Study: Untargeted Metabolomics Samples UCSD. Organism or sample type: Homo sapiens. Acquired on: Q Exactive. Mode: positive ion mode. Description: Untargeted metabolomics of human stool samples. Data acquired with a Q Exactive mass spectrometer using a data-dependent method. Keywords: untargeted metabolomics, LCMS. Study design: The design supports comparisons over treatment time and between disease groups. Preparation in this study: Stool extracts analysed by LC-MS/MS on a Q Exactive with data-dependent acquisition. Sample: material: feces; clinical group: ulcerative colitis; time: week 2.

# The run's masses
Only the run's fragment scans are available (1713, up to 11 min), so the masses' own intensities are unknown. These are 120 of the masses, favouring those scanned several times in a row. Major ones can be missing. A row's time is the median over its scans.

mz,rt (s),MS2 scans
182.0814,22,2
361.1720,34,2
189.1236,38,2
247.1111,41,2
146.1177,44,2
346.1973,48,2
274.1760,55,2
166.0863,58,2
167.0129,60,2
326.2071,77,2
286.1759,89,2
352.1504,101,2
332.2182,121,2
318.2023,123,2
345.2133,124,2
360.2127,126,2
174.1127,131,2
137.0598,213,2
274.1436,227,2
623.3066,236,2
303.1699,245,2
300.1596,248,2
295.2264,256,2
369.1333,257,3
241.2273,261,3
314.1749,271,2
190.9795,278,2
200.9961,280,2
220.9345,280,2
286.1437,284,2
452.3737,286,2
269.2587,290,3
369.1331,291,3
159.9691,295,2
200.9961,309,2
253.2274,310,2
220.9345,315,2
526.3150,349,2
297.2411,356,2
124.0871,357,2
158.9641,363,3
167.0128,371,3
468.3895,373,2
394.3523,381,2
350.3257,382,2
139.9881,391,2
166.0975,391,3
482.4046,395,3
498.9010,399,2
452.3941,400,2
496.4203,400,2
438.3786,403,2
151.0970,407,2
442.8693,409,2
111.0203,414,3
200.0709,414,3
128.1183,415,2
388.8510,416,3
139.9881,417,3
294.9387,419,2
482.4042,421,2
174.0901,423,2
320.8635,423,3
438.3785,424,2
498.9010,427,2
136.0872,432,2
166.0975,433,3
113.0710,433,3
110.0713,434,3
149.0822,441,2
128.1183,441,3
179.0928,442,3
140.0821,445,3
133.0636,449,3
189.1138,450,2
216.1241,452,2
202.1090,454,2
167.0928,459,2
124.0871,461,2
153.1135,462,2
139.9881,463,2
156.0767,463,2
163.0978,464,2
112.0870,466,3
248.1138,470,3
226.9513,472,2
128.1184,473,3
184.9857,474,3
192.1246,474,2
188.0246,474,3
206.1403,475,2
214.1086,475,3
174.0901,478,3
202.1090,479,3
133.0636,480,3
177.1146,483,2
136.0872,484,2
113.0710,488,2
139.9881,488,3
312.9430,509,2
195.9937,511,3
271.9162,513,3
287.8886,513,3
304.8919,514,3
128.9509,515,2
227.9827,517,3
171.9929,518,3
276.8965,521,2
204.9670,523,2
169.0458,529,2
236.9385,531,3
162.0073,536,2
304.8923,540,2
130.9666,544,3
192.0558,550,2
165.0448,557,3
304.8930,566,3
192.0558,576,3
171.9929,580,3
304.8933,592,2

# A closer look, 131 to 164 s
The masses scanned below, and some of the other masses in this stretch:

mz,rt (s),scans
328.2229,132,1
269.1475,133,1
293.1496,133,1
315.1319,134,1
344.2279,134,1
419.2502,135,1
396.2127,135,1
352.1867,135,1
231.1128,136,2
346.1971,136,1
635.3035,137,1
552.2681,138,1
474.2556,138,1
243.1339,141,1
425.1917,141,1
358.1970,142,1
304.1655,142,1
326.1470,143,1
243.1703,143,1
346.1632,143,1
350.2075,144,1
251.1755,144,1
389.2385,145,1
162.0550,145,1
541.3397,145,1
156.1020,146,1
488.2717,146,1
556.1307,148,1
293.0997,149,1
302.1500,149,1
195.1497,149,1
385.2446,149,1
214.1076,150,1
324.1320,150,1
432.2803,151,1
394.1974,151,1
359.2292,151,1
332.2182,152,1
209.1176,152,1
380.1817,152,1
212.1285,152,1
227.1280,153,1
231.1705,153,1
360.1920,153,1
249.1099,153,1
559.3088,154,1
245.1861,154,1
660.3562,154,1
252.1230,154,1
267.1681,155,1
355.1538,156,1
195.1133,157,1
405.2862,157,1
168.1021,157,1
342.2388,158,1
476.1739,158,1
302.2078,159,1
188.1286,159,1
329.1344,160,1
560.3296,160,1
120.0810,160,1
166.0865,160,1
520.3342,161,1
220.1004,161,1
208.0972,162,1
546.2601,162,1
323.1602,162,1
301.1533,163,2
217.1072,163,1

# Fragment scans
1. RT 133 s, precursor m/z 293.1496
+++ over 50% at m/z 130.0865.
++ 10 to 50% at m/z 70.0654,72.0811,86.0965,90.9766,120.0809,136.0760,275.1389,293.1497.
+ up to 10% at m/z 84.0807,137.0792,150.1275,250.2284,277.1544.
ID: Ion C15H21N2O4+, likely [M+H]+ of C15H20N2O4; structure open. (p = 0.85).
Peak formulas, by exact mass:
m/z 70.0654 C4H8N+
m/z 72.0811 C4H10N+
m/z 84.0807 C5H10N+
m/z 86.0965 C5H12N+
m/z 120.0809 C8H10N+ loss of C7H11NO4
m/z 130.0865 C6H12NO2+ loss of C9H9NO2
m/z 136.0760 C8H10NO+ loss of C7H11NO3
m/z 150.1275 C10H16N+ loss of C5H5NO4
m/z 275.1389 C15H19N2O3+ loss of H2O
m/z 293.1497 precursor

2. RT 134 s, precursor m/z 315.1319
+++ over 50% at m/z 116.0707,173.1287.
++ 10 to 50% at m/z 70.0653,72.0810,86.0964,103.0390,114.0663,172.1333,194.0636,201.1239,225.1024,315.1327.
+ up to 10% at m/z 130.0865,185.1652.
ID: Elutes with scan 1, and together they fit one molecule, C15H20N2O4, as [M+H]+ there and [M+Na]+ here. So this ion is probably C15H20N2NaO4+.
Peak formulas, by exact mass:
m/z 70.0653 C4H8N+
m/z 72.0810 C4H10N+
m/z 86.0964 C5H12N+
m/z 103.0390 C4H7O3+
m/z 116.0707 C5H10NO2+ loss of C10H10NNaO2
m/z 130.0865 C6H12NO2+ loss of C9H8NNaO2
m/z 172.1333 C9H18NO2+ loss of C6H2NNaO2
m/z 173.1287 C8H17N2O2+ loss of C7H3NaO2
m/z 201.1239 C9H17N2O3+ loss of C6H3NaO
m/z 225.1024 C14H13N2O+
m/z 315.1327 precursor

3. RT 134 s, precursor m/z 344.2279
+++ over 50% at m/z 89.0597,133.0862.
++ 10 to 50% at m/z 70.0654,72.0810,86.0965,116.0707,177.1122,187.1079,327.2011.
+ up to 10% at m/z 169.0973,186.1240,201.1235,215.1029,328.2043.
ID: Ion formula C14H34NO8+; adduct and structure open. (p = 1.00). Likely class: Organooxygen compounds.
Peak formulas, by exact mass:
m/z 89.0597 C4H9O2+
m/z 133.0862 C6H13O3+
m/z 177.1122 C8H17O4+
m/z 327.2011 C14H31O8+ loss of NH3

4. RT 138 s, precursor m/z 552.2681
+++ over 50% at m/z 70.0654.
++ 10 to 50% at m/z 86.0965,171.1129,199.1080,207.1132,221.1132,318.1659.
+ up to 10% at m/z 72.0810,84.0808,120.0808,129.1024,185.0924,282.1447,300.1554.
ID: Ion C25H38N5O9+, likely [M+H]+ of C25H37N5O9; structure open. (p = 0.95). Likely class: Polypeptides.
Peak formulas, by exact mass:
m/z 70.0654 C4H8N+
m/z 72.0810 C4H10N+
m/z 84.0808 C5H10N+
m/z 86.0965 C5H12N+
m/z 120.0808 C8H10N+
m/z 129.1024 C6H13N2O+
m/z 171.1129 C8H15N2O2+
m/z 185.0924 C8H13N2O3+
m/z 199.1080 C9H15N2O3+
m/z 207.1132 C11H15N2O2+
m/z 221.1132 C8H17N2O5+
m/z 282.1447 C13H20N3O4+
m/z 300.1554 C13H22N3O5+
m/z 318.1659 C13H24N3O6+
Possible structures for C25H37N5O9 [M+H]+ (probability):
0.19 CC(O)C(NC(=O)C(NC(=O)C1CCCN1C(=O)C(Cc1ccccc1)NC(=O)C(N)CO)C(C)O)C(=O)O (in silico)
0.81 none of these

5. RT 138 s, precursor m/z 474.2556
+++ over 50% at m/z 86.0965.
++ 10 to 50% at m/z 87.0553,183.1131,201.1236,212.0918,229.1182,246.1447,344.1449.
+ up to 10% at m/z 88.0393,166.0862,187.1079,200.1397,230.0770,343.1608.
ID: Ion C20H36N5O8+, likely [M+H]+ of C20H35N5O8; structure open. (p = 0.96).
Peak formulas, by exact mass:
m/z 86.0965 C5H12N+
m/z 87.0553 C3H7N2O+
m/z 88.0393 C3H6NO2+
m/z 166.0862 C9H12NO2+
m/z 183.1131 C9H15N2O2+
m/z 187.1079 C8H15N2O3+
m/z 200.1397 C9H18N3O2+
m/z 201.1236 C9H17N2O3+
m/z 212.0918 C10H14NO4+
m/z 229.1182 C10H17N2O4+
m/z 230.0770 C8H12N3O5+
m/z 246.1447 C10H20N3O4+
m/z 343.1608 C14H23N4O6+ loss of C6H13NO2
m/z 344.1449 C14H22N3O7+ loss of C6H14N2O

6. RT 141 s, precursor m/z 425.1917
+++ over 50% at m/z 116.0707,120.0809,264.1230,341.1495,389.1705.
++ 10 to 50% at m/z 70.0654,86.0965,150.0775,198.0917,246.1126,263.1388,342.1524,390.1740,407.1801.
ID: Ion C20H29N2O8+, likely [M+H]+ of C20H28N2O8; structure open. (p = 0.93).
Peak formulas, by exact mass:
m/z 70.0654 C4H8N+
m/z 86.0965 C5H12N+
m/z 116.0707 C5H10NO2+
m/z 120.0809 C8H10N+
m/z 198.0917 C13H12NO+
m/z 246.1126 C14H16NO3+ loss of C6H13NO5
m/z 263.1388 C14H19N2O3+ loss of C6H10O5
m/z 264.1230 C14H18NO4+ loss of C6H11NO4
m/z 341.1495 C19H21N2O4+
m/z 389.1705 C20H25N2O6+ loss of 2 H2O
Possible structures for C20H28N2O8 [M+H]+ (probability):
0.13 O=C(CNC(Cc1ccccc1)C(=O)N1CCCC1C(=O)O)C(O)C(O)C(O)CO (in silico)
0.04 O=C(O)C1CCCN1C(=O)C(Cc1ccccc1)NCC1(O)OC(CO)C(O)C1O (in silico)
0.83 none of these

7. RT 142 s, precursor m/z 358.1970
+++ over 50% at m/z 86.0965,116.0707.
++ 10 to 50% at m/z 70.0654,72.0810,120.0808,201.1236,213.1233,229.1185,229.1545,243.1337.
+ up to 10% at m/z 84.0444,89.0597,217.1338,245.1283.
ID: Tentatively Ile-Glu-Pro, CCC(C)C(N)C(=O)NC(CCC(=O)O)C(=O)N1CCCC1C(=O)O or a related isomer (C16H27N3O6, [M+H]+). (p = 0.50).
Peak formulas, by exact mass:
m/z 70.0654 C4H8N+
m/z 72.0810 C4H10N+
m/z 84.0444 C4H6NO+
m/z 86.0965 C5H12N+
m/z 89.0597 C4H9O2+
m/z 116.0707 C5H10NO2+
m/z 120.0808 C8H10N+
m/z 201.1236 C9H17N2O3+ loss of C7H11NO3
m/z 213.1233 C10H17N2O3+ loss of C6H11NO3
m/z 217.1338 C13H17N2O+
m/z 229.1185 C10H17N2O4+ loss of C6H11NO2
m/z 229.1545 C11H21N2O3+ loss of C5H7NO3
m/z 243.1337 C11H19N2O4+ loss of C5H9NO2
m/z 245.1283 C14H17N2O2+

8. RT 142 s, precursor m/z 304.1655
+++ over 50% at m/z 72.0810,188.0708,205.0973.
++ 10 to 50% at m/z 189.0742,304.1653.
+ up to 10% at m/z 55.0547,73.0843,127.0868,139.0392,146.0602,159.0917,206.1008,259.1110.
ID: Level 2: Val-trp | C16H21N3O3 | [M+H]+ | C(C)(C)C(N)C(=O)NC(Cc1c[nH]c2ccccc12)C(=O)O A positional isomer or stereoisomer could give the same spectrum.
Peak formulas, by exact mass:
m/z 55.0547 C4H7+
m/z 72.0810 C4H10N+ valine immonium
m/z 127.0868 C6H11N2O+ loss of C10H11NO2
m/z 146.0602 C9H8NO+ loss of C7H14N2O2
m/z 159.0917 C10H11N2+ tryptophan immonium
m/z 188.0708 C11H10NO2+ loss of C5H12N2O
m/z 205.0973 C11H13N2O2+ loss of C5H9NO
m/z 304.1653 precursor

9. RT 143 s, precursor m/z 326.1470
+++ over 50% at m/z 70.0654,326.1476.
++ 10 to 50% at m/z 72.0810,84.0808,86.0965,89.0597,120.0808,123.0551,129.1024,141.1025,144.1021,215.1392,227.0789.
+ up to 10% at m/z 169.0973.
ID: Comes out with scan 8, and together they fit one molecule, C16H21N3O3, as [M+H]+ there and [M+Na]+ here. Tentatively Val-trp, CC(C)C(N)C(=O)NC(Cc1c[nH]c2ccccc12)C(=O)O or a related isomer (C16H21N3O3, [M+Na]+). (p = 0.55). Likely class: Carboxylic acids and derivatives. Another ion of the same compound would help confirm this.
Peak formulas, by exact mass:
m/z 70.0654 C4H8N+
m/z 72.0810 C4H10N+
m/z 84.0808 C5H10N+
m/z 86.0965 C5H12N+
m/z 120.0808 C8H10N+
m/z 123.0551 C6H7N2O+
m/z 129.1024 C6H13N2O+ loss of C10H8NNaO2
m/z 141.1025 C7H13N2O+ loss of C9H8NNaO2
m/z 144.1021 C7H14NO2+ loss of C9H7N2NaO
m/z 169.0973 C8H13N2O2+ loss of C8H8NNaO
m/z 215.1392 C10H19N2O3+ loss of C6H2NNa
m/z 227.0789 C11H12N2NaO2+ loss of C5H9NO
m/z 326.1476 precursor

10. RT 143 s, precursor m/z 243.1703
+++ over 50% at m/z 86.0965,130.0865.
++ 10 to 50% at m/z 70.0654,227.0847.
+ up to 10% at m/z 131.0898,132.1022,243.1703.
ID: Ion C12H23N2O3+, likely [M+H]+ of C12H22N2O3; structure open. (p = 0.95). Likely class: Carboxylic acids and derivatives.
Peak formulas, by exact mass:
m/z 70.0654 C4H8N+ loss of C8H15NO3
m/z 86.0965 C5H12N+ loss of C7H11NO3
m/z 130.0865 C6H12NO2+ loss of C6H11NO
m/z 132.1022 C6H14NO2+ loss of C6H9NO
m/z 243.1703 precursor

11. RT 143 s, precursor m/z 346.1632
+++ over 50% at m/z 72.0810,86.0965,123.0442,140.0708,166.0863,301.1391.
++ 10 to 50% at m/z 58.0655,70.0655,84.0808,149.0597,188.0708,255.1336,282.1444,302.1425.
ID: By mass alone: 140.0708 C7H10NO2+, 123.0442 C7H7O2+, 86.0965 C5H12N+, 84.0808 C5H10N+, 72.0810 C4H10N+, 70.0655 C4H8N+, 58.0655 C3H8N+. Possible markers: 86.0965 (leucine or isoleucine immonium), 84.0808 (lysine or pipecolate immonium), 70.0655 (proline immonium).

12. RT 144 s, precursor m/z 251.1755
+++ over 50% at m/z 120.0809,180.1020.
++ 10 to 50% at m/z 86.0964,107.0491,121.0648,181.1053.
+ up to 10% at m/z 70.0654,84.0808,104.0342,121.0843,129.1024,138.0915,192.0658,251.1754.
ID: Ion formula C14H23N2O2+; adduct and structure open. (p = 0.95).
Peak formulas, by exact mass:
m/z 70.0654 C4H8N+ loss of C10H15NO2
m/z 84.0808 C5H10N+ loss of C9H13NO2
m/z 86.0964 C5H12N+ loss of C9H11NO2
m/z 107.0491 C7H7O+ loss of C7H16N2O
m/z 120.0809 C8H10N+ loss of C6H13NO2
m/z 121.0648 C8H9O+ loss of C6H14N2O
m/z 129.1024 C6H13N2O+ loss of C8H10O
m/z 138.0915 C8H12NO+ loss of C6H11NO
m/z 180.1020 C10H14NO2+ loss of C4H9N
m/z 251.1754 precursor

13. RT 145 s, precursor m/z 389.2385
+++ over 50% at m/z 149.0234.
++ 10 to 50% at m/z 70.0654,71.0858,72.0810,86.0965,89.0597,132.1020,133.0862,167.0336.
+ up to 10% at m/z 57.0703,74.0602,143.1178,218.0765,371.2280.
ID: Ion formula probably C17H33N4O6+. A better scan would help confirm this. (p = 0.56).
Peak formulas, by exact mass:
m/z 57.0703 C4H9+
m/z 70.0654 C4H8N+
m/z 71.0858 C5H11+
m/z 72.0810 C4H10N+
m/z 74.0602 C3H8NO+
m/z 86.0965 C5H12N+
m/z 89.0597 C4H9O2+
m/z 132.1020 C6H14NO2+
m/z 133.0862 C6H13O3+
m/z 143.1178 C7H15N2O+
m/z 149.0234 C8H5O3+
m/z 167.0336 C8H7O4+
m/z 218.0765 C7H12N3O5+ loss of C10H21NO
m/z 371.2280 C17H31N4O5+ loss of H2O

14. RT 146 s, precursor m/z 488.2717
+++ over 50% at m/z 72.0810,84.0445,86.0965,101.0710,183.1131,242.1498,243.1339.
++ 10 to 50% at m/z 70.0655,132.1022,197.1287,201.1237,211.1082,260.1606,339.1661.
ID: Ion C21H38N5O8+, likely [M+H]+ of C21H37N5O8; structure open. (p = 1.00).
Peak formulas, by exact mass:
m/z 70.0655 C4H8N+
m/z 72.0810 C4H10N+
m/z 84.0445 C4H6NO+
m/z 86.0965 C5H12N+
m/z 101.0710 C4H9N2O+
m/z 132.1022 C6H14NO2+
m/z 183.1131 C9H15N2O2+
m/z 197.1287 C10H17N2O2+
m/z 201.1237 C9H17N2O3+
m/z 211.1082 C10H15N2O3+
m/z 242.1498 C11H20N3O3+
m/z 243.1339 C11H19N2O4+
m/z 260.1606 C11H22N3O4+
m/z 339.1661 C15H23N4O5+ loss of C6H15NO3

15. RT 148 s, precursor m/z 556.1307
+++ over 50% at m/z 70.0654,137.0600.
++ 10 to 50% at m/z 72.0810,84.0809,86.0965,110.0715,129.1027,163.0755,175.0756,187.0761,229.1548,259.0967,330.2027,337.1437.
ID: By mass alone: 137.0600 C8H9O2+, 129.1027 C6H13N2O+, 110.0715 C5H8N3+, 86.0965 C5H12N+, 84.0809 C5H10N+, 72.0810 C4H10N+, 70.0654 C4H8N+. Possible markers: 110.0715 (histidine immonium), 86.0965 (leucine or isoleucine immonium), 84.0809 (lysine or pipecolate immonium).

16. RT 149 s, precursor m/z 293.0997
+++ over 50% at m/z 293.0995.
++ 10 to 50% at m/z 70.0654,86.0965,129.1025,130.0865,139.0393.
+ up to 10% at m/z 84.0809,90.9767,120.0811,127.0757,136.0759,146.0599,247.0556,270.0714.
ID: By mass alone: 139.0393 C7H7O3+, 136.0759 C8H10NO+, 130.0865 C6H12NO2+, 129.1025 C6H13N2O+, 127.0757 C7H11O2+, 120.0811 C8H10N+, 86.0965 C5H12N+, 84.0809 C5H10N+, 70.0654 C4H8N+. Possible markers: 136.0759 (tyrosine immonium), 120.0811 (phenylalanine immonium), 86.0965 (leucine or isoleucine immonium).

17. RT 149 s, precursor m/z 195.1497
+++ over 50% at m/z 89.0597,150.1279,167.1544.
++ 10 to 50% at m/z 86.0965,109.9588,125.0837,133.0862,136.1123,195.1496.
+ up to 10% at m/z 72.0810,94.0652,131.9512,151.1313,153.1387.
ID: Ion formula C11H19N2O+; adduct and structure open. (p = 0.97).
Peak formulas, by exact mass:
m/z 72.0810 C4H10N+ loss of C7H9NO
m/z 86.0965 C5H12N+ loss of C6H7NO
m/z 94.0652 C6H8N+ loss of C5H11NO
m/z 136.1123 C9H14N+ loss of C2H5NO
m/z 150.1279 C10H16N+ loss of CH3NO
m/z 153.1387 C9H17N2+ loss of C2H2O
m/z 167.1544 C10H19N2+ loss of CO
m/z 195.1496 precursor

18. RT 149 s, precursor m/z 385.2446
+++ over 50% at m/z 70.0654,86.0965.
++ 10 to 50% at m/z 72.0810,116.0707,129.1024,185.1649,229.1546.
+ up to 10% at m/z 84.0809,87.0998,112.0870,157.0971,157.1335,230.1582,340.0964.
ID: Ion C18H33N4O5+, likely [M+H]+ of C18H32N4O5; structure open. (p = 0.97).
Peak formulas, by exact mass:
m/z 70.0654 C4H8N+
m/z 72.0810 C4H10N+
m/z 84.0809 C5H10N+
m/z 86.0965 C5H12N+
m/z 112.0870 C5H10N3+
m/z 116.0707 C5H10NO2+
m/z 129.1024 C6H13N2O+
m/z 157.0971 C7H13N2O2+
m/z 157.1335 C8H17N2O+
m/z 185.1649 C10H21N2O+
m/z 229.1546 C11H21N2O3+ loss of C7H12N2O2
Possible structures for C18H32N4O5 [M+H]+ (probability):
0.07 CCC(C)C(NC(=O)C(NC(=O)CN)C(C)C)C(=O)N1CCCC1C(=O)O (in silico)
0.04 CC(C)CC(NC(=O)C(NC(=O)CN)C(C)C)C(=O)N1CCCC1C(=O)O (in silico)
0.89 none of these

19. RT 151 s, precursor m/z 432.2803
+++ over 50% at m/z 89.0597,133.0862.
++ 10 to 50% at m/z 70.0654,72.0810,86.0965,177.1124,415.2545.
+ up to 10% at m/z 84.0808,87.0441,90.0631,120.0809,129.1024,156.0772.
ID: Ion formula C18H42NO10+; adduct and structure open. (p = 1.00).
Peak formulas, by exact mass:
m/z 87.0441 C4H7O2+
m/z 89.0597 C4H9O2+
m/z 133.0862 C6H13O3+
m/z 177.1124 C8H17O4+
m/z 415.2545 C18H39O10+ loss of NH3

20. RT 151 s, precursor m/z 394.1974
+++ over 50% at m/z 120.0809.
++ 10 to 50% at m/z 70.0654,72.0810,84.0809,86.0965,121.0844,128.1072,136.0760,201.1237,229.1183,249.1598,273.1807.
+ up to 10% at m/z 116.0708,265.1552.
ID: Ion C19H28N3O6+, likely [M+H]+ of C19H27N3O6; structure open. (p = 0.99).
Peak formulas, by exact mass:
m/z 70.0654 C4H8N+
m/z 72.0810 C4H10N+
m/z 84.0809 C5H10N+
m/z 86.0965 C5H12N+
m/z 116.0708 C5H10NO2+
m/z 120.0809 C8H10N+
m/z 128.1072 C7H14NO+
m/z 136.0760 C8H10NO+
m/z 201.1237 C9H17N2O3+ loss of C10H11NO3
m/z 229.1183 C10H17N2O4+ loss of C9H11NO2
m/z 249.1598 C14H21N2O2+ loss of C5H7NO4
m/z 265.1552 C14H21N2O3+ loss of C5H7NO3
m/z 273.1807 C13H25N2O4+ loss of C6H3NO2

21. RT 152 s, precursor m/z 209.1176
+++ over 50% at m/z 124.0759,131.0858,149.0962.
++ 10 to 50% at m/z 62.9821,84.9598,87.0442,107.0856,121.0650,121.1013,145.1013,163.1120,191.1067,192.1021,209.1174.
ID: Ion formula C12H17O3+; adduct and structure open. (p = 0.97).
Peak formulas, by exact mass:
m/z 87.0442 C4H7O2+ loss of C8H10O
m/z 107.0856 C8H11+ loss of C4H6O3
m/z 121.0650 C8H9O+ loss of C4H8O2
m/z 121.1013 C9H13+ loss of C3H4O3
m/z 131.0858 C10H11+ loss of C2H6O3
m/z 145.1013 C11H13+ loss of CH2O2 + H2O
m/z 149.0962 C10H13O+ loss of C2H4O2
m/z 163.1120 C11H15O+ loss of CH2O2
m/z 191.1067 C12H15O2+ loss of H2O
m/z 209.1174 precursor

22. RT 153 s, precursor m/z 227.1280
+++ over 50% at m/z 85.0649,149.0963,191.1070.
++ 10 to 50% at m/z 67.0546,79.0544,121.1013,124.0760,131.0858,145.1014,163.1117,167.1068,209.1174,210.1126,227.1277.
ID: Formula C12H18O4, ion [M+H]+. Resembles 12-hydroxyjasmonic acid (C(=O)(O)CC1CCC(=O)C1CC=CCCO) but not peak for peak; possibly an isomer.
Peak formulas, by exact mass:
m/z 67.0546 C5H7+ loss of C7H12O4
m/z 79.0544 C6H7+ loss of C6H12O4
m/z 85.0649 C5H9O+ loss of C7H10O3
m/z 131.0858 C10H11+
m/z 145.1014 C11H13+
m/z 149.0963 C10H13O+ loss of C2H6O3
m/z 163.1117 C11H15O+ loss of CH2O2 + H2O
m/z 167.1068 C10H15O2+ loss of C2H4O2
m/z 191.1070 C12H15O2+ loss of 2 H2O
m/z 209.1174 C12H17O3+ loss of H2O
m/z 227.1277 precursor

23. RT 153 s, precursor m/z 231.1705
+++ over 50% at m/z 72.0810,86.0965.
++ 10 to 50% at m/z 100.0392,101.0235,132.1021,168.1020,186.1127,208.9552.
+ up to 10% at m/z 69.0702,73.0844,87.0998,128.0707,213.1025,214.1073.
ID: Tentative: ValylIsoleucine (C11H22N2O3, [M+H]+), CCC(C)C(NC(=O)C(N)C(C)C)C(=O)O, or a close isomer.
Peak formulas, by exact mass:
m/z 72.0810 C4H10N+ loss of C7H13NO3
m/z 86.0965 C5H12N+ loss of C6H11NO3
m/z 132.1021 C6H14NO2+ loss of C5H9NO

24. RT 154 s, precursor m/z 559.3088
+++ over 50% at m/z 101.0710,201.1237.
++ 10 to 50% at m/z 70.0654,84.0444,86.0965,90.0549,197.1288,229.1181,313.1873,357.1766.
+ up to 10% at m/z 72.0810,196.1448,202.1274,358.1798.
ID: Ion C24H43N6O9+, likely [M+H]+ of C24H42N6O9; structure open. (p = 0.81).
Peak formulas, by exact mass:
m/z 70.0654 C4H8N+
m/z 72.0810 C4H10N+
m/z 84.0444 C4H6NO+
m/z 86.0965 C5H12N+
m/z 90.0549 C3H8NO2+
m/z 101.0710 C4H9N2O+
m/z 196.1448 C10H18N3O+
m/z 197.1288 C10H17N2O2+
m/z 201.1237 C9H17N2O3+
m/z 229.1181 C10H17N2O4+
m/z 313.1873 C14H25N4O4+
m/z 357.1766 C15H25N4O6+
Possible structures for C24H42N6O9 [M+H]+ (probability):
0.10 CC(C)CC(NC(=O)C(N)CC(=O)O)C(=O)NC(CCC(N)=O)C(=O)NC(CC(C)C)C(=O)NC(C)C(=O)O (in silico)
0.90 none of these

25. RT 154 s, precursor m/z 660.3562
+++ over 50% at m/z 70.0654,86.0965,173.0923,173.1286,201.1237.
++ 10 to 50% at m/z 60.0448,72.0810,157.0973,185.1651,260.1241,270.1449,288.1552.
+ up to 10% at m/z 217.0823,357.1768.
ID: Ion C28H50N7O11+, likely [M+H]+ of C28H49N7O11; structure open. (p = 0.98).
Peak formulas, by exact mass:
m/z 60.0448 C2H6NO+
m/z 70.0654 C4H8N+
m/z 72.0810 C4H10N+
m/z 86.0965 C5H12N+
m/z 157.0973 C7H13N2O2+
m/z 173.0923 C7H13N2O3+
m/z 173.1286 C8H17N2O2+
m/z 185.1651 C10H21N2O+
m/z 201.1237 C9H17N2O3+
m/z 217.0823 C8H13N2O5+
m/z 260.1241 C10H18N3O5+
m/z 270.1449 C12H20N3O4+
m/z 288.1552 C12H22N3O5+
Possible structures for C28H49N7O11 [M+H]+ (probability):
0.47 CC(C)CC(NC(=O)C(N)CO)C(=O)NC(CO)C(=O)NC(CC(C)C)C(=O)NC(CO)C(=O)N1CCCC1C(=O)NCC(=O)O
0.53 none of these

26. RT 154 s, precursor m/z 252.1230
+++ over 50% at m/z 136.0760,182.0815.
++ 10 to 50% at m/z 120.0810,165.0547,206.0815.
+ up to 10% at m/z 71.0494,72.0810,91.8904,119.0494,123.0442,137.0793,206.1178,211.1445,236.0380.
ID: Tentative: Tyr-C4:0 (C13H17NO4, [M+H]+), CCCC(=O)NC(Cc1ccc(O)cc1)C(=O)O, or a close isomer.
Peak formulas, by exact mass:
m/z 71.0494 C4H7O+ loss of C9H11NO3
m/z 119.0494 C8H7O+ loss of C5H11NO3
m/z 120.0810 C8H10N+ loss of C5H8O4
m/z 123.0442 C7H7O2+ loss of C6H11NO2
m/z 136.0760 C8H10NO+ loss of C5H8O3
m/z 165.0547 C9H9O3+ loss of C4H9NO
m/z 182.0815 C9H12NO3+ loss of C4H6O
m/z 206.1178 C12H16NO2+ loss of CH2O2

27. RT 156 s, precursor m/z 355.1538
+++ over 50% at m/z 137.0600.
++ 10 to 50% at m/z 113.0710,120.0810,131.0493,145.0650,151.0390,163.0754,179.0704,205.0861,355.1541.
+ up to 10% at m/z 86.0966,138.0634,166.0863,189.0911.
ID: By mass alone: 137.0600 C8H9O2+, 120.0810 C8H10N+, 113.0710 C5H9N2O+, 86.0966 C5H12N+. Possible markers: 120.0810 (phenylalanine immonium). Ranked ion formulas (unconfirmed): C15H24N4O4P+ 0.33. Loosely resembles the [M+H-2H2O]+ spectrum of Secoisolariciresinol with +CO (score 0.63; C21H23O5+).

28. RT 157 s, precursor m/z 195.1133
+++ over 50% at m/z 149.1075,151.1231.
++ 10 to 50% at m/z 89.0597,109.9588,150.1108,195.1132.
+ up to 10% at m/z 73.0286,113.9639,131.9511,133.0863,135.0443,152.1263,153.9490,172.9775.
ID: Ion formula probably C10H15N2O2+. (p = 0.55).
Peak formulas, by exact mass:
m/z 73.0286 C3H5O2+ loss of C7H10N2
m/z 135.0443 C8H7O2+ loss of C2H8N2
m/z 149.1075 C9H13N2+ loss of CH2O2
m/z 151.1231 C9H15N2+ loss of CO2
m/z 195.1132 precursor

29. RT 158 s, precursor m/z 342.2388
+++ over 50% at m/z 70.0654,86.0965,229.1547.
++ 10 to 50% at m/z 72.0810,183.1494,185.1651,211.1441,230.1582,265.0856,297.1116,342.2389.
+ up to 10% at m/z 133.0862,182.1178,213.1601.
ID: [M+H]+ of C17H31N3O4. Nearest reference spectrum diprotin A, CCC(C)C(N)C(=O)N1CCCC1C(=O)NC(C(=O)O)C(C)CC; the fit is partial, so an isomer is as likely.
Peak formulas, by exact mass:
m/z 70.0654 C4H8N+
m/z 72.0810 C4H10N+
m/z 86.0965 C5H12N+
m/z 183.1494 C10H19N2O+ loss of C7H13NO3
m/z 211.1441 C11H19N2O2+ loss of C6H13NO2
m/z 229.1547 C11H21N2O3+ loss of C6H11NO
m/z 342.2389 precursor

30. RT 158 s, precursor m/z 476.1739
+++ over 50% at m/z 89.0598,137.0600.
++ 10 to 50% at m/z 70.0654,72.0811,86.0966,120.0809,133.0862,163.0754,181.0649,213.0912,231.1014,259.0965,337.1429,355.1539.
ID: Ranked ion formulas (unconfirmed): C24H30NO7S+ 0.84. Assuming C24H30NO7S+: assigned product ions: 355.1539 C21H23O5+, 337.1429 C21H21O4+, 259.0965 C15H15O4+, 231.1014 C14H15O3+, 213.0912 C14H13O2+, 181.0649 C13H9O+, 163.0754 C10H11O2+, 137.0600 C8H9O2+, 120.0809 C8H10N+, 86.0966 C5H12N+, 72.0811 C4H10N+, 70.0654 C4H8N+.

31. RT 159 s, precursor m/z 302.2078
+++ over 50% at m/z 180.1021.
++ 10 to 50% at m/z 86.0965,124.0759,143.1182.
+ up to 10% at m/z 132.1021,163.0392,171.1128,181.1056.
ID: Ion C14H28N3O4+, likely [M+H]+ of C14H27N3O4; structure open. Much of the strong signal is not assigned to this ion.

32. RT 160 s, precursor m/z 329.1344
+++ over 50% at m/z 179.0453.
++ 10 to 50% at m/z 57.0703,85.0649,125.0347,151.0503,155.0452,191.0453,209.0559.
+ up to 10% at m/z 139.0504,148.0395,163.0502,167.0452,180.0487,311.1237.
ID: Ion C14H21N2O7+, likely [M+H]+ of C14H20N2O7; structure open. (p = 0.98).
Peak formulas, by exact mass:
m/z 57.0703 C4H9+
m/z 85.0649 C5H9O+
m/z 125.0347 C5H5N2O2+
m/z 139.0504 C6H7N2O2+ loss of C8H14O5
m/z 148.0395 C8H6NO2+ loss of C6H15NO5
m/z 151.0503 C7H7N2O2+ loss of C7H14O5
m/z 155.0452 C6H7N2O3+ loss of C8H14O4
m/z 163.0502 C8H7N2O2+ loss of C6H14O5
m/z 167.0452 C7H7N2O3+ loss of C7H14O4
m/z 179.0453 C8H7N2O3+ loss of C6H14O4
m/z 209.0559 C9H9N2O4+ loss of C5H12O3
m/z 311.1237 C14H19N2O6+ loss of H2O

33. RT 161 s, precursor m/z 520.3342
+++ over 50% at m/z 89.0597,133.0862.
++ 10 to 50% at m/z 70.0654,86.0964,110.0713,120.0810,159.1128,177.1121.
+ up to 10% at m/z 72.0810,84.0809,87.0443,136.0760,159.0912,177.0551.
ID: Ion formula C22H50NO12+; adduct and structure open. (p = 0.98). Likely class: Organooxygen compounds.
Peak formulas, by exact mass:
m/z 87.0443 C4H7O2+
m/z 89.0597 C4H9O2+
m/z 133.0862 C6H13O3+
m/z 177.0551 C10H9O3+
m/z 177.1121 C8H17O4+

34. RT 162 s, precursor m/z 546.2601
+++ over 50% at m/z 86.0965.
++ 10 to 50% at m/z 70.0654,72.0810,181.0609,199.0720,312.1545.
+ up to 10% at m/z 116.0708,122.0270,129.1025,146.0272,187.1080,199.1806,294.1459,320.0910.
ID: Ion formula probably C23H40N5O8S+. This spectrum alone may not be enough to confirm it. (p = 0.63).
Peak formulas, by exact mass:
m/z 70.0654 C4H8N+
m/z 72.0810 C4H10N+
m/z 86.0965 C5H12N+
m/z 116.0708 C5H10NO2+
m/z 122.0270 C3H8NO2S+
m/z 129.1025 C6H13N2O+
m/z 146.0272 C5H8NO2S+
m/z 181.0609 C8H9N2O3+
m/z 187.1080 C8H15N2O3+
m/z 199.0720 C8H11N2O4+
m/z 199.1806 C11H23N2O+
m/z 294.1459 C14H20N3O4+
m/z 312.1545 C20H24OS+•
m/z 320.0910 C11H18N3O6S+

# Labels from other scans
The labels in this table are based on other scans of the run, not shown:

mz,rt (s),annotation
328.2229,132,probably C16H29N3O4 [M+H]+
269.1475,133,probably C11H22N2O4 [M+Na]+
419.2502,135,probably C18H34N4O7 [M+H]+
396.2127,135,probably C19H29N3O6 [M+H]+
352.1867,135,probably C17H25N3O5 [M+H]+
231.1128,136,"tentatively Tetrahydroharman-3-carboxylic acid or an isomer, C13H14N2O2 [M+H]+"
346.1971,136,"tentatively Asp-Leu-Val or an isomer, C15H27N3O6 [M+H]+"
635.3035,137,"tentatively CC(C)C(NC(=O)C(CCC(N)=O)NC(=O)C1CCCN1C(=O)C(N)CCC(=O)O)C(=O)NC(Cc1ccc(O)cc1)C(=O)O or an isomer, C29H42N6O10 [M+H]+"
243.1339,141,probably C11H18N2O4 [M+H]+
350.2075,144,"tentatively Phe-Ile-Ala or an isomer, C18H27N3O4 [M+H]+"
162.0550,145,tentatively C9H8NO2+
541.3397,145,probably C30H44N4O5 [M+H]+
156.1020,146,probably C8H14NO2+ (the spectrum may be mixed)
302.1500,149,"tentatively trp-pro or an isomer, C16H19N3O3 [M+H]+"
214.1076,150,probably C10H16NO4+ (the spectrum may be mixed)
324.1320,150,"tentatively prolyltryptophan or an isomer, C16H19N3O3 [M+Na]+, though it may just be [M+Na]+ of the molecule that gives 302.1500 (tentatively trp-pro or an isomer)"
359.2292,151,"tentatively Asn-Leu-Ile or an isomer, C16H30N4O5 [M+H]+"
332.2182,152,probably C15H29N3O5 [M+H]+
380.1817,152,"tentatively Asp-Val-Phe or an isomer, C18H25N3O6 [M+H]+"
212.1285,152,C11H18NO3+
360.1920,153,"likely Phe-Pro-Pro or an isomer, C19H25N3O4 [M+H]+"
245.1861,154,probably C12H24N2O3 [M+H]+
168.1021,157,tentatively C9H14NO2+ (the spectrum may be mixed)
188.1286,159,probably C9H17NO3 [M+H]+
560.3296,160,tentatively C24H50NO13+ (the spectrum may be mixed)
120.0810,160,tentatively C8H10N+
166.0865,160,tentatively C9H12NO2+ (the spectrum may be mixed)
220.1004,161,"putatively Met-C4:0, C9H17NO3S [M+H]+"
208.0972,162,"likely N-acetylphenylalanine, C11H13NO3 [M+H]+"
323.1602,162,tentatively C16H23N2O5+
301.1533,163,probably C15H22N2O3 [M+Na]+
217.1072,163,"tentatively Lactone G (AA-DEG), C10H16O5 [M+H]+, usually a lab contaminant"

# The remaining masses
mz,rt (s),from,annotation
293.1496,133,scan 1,probably C15H20N2O4 [M+H]+
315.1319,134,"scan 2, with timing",probably [M+Na]+ of the molecule that gives 293.1496 (C15H20N2O4)
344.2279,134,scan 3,C14H34NO8+
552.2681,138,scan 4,probably C25H37N5O9 [M+H]+
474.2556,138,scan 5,probably C20H35N5O8 [M+H]+
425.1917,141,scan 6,probably C20H28N2O8 [M+H]+
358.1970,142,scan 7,"tentatively Ile-Glu-Pro or an isomer, C16H27N3O6 [M+H]+"
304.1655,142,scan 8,"putatively Val-trp, C16H21N3O3 [M+H]+"
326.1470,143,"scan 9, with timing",probably [M+Na]+ of the molecule that gives 304.1655 (putatively Val-trp)
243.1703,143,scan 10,probably C12H22N2O3 [M+H]+
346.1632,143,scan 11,unknown
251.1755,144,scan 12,C14H23N2O2+
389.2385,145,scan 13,tentatively C17H33N4O6+
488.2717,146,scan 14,probably C21H37N5O8 [M+H]+
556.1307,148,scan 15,unknown
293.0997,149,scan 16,unknown
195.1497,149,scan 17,C11H19N2O+
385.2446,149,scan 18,probably C18H32N4O5 [M+H]+
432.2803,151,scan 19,C18H42NO10+
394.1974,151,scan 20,probably C19H27N3O6 [M+H]+
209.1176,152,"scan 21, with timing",probably [M+H-H2O]+ of the molecule that gives 227.1280 (tentatively 12-hydroxyjasmonic acid or an isomer)
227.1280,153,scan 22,"tentatively 12-hydroxyjasmonic acid or an isomer, C12H18O4 [M+H]+"
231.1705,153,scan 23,"tentatively ValylIsoleucine or an isomer, C11H22N2O3 [M+H]+"
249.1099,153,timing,probably [M+Na]+ of the molecule that gives 227.1280 (tentatively 12-hydroxyjasmonic acid or an isomer)
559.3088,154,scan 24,probably C24H42N6O9 [M+H]+
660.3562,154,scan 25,probably C28H49N7O11 [M+H]+
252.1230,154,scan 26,"tentatively Tyr-C4:0 or an isomer, C13H17NO4 [M+H]+"
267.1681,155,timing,probably [M+Na]+ of the molecule that gives 245.1861 (C12H24N2O3)
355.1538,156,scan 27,unknown
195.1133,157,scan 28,tentatively C10H15N2O2+
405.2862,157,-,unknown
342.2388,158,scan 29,"tentatively diprotin A or an isomer, C17H31N3O4 [M+H]+"
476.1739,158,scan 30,unknown
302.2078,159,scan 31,probably C14H27N3O4 [M+H]+ (the spectrum may be mixed)
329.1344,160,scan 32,probably C14H20N2O7 [M+H]+
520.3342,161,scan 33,C22H50NO12+
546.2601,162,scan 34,tentatively C23H40N5O8S+

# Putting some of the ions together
- At 133 s, 2 masses probably come from one molecule, C15H20N2O4: 293.1496 [M+H]+ and 315.1319 [M+Na]+.
- At 142 s, 2 masses probably come from one molecule, putatively Val-trp (C16H21N3O3): 304.1655 [M+H]+ and 326.1470 [M+Na]+.
- At 153 s, 3 masses probably come from one molecule, tentatively 12-hydroxyjasmonic acid or an isomer (C12H18O4): 227.1280 [M+H]+, 249.1099 [M+Na]+ and 209.1176 [M+H-H2O]+.
- At 154 s, 2 masses probably come from one molecule, C12H24N2O3: 245.1861 [M+H]+ and 267.1681 [M+Na]+.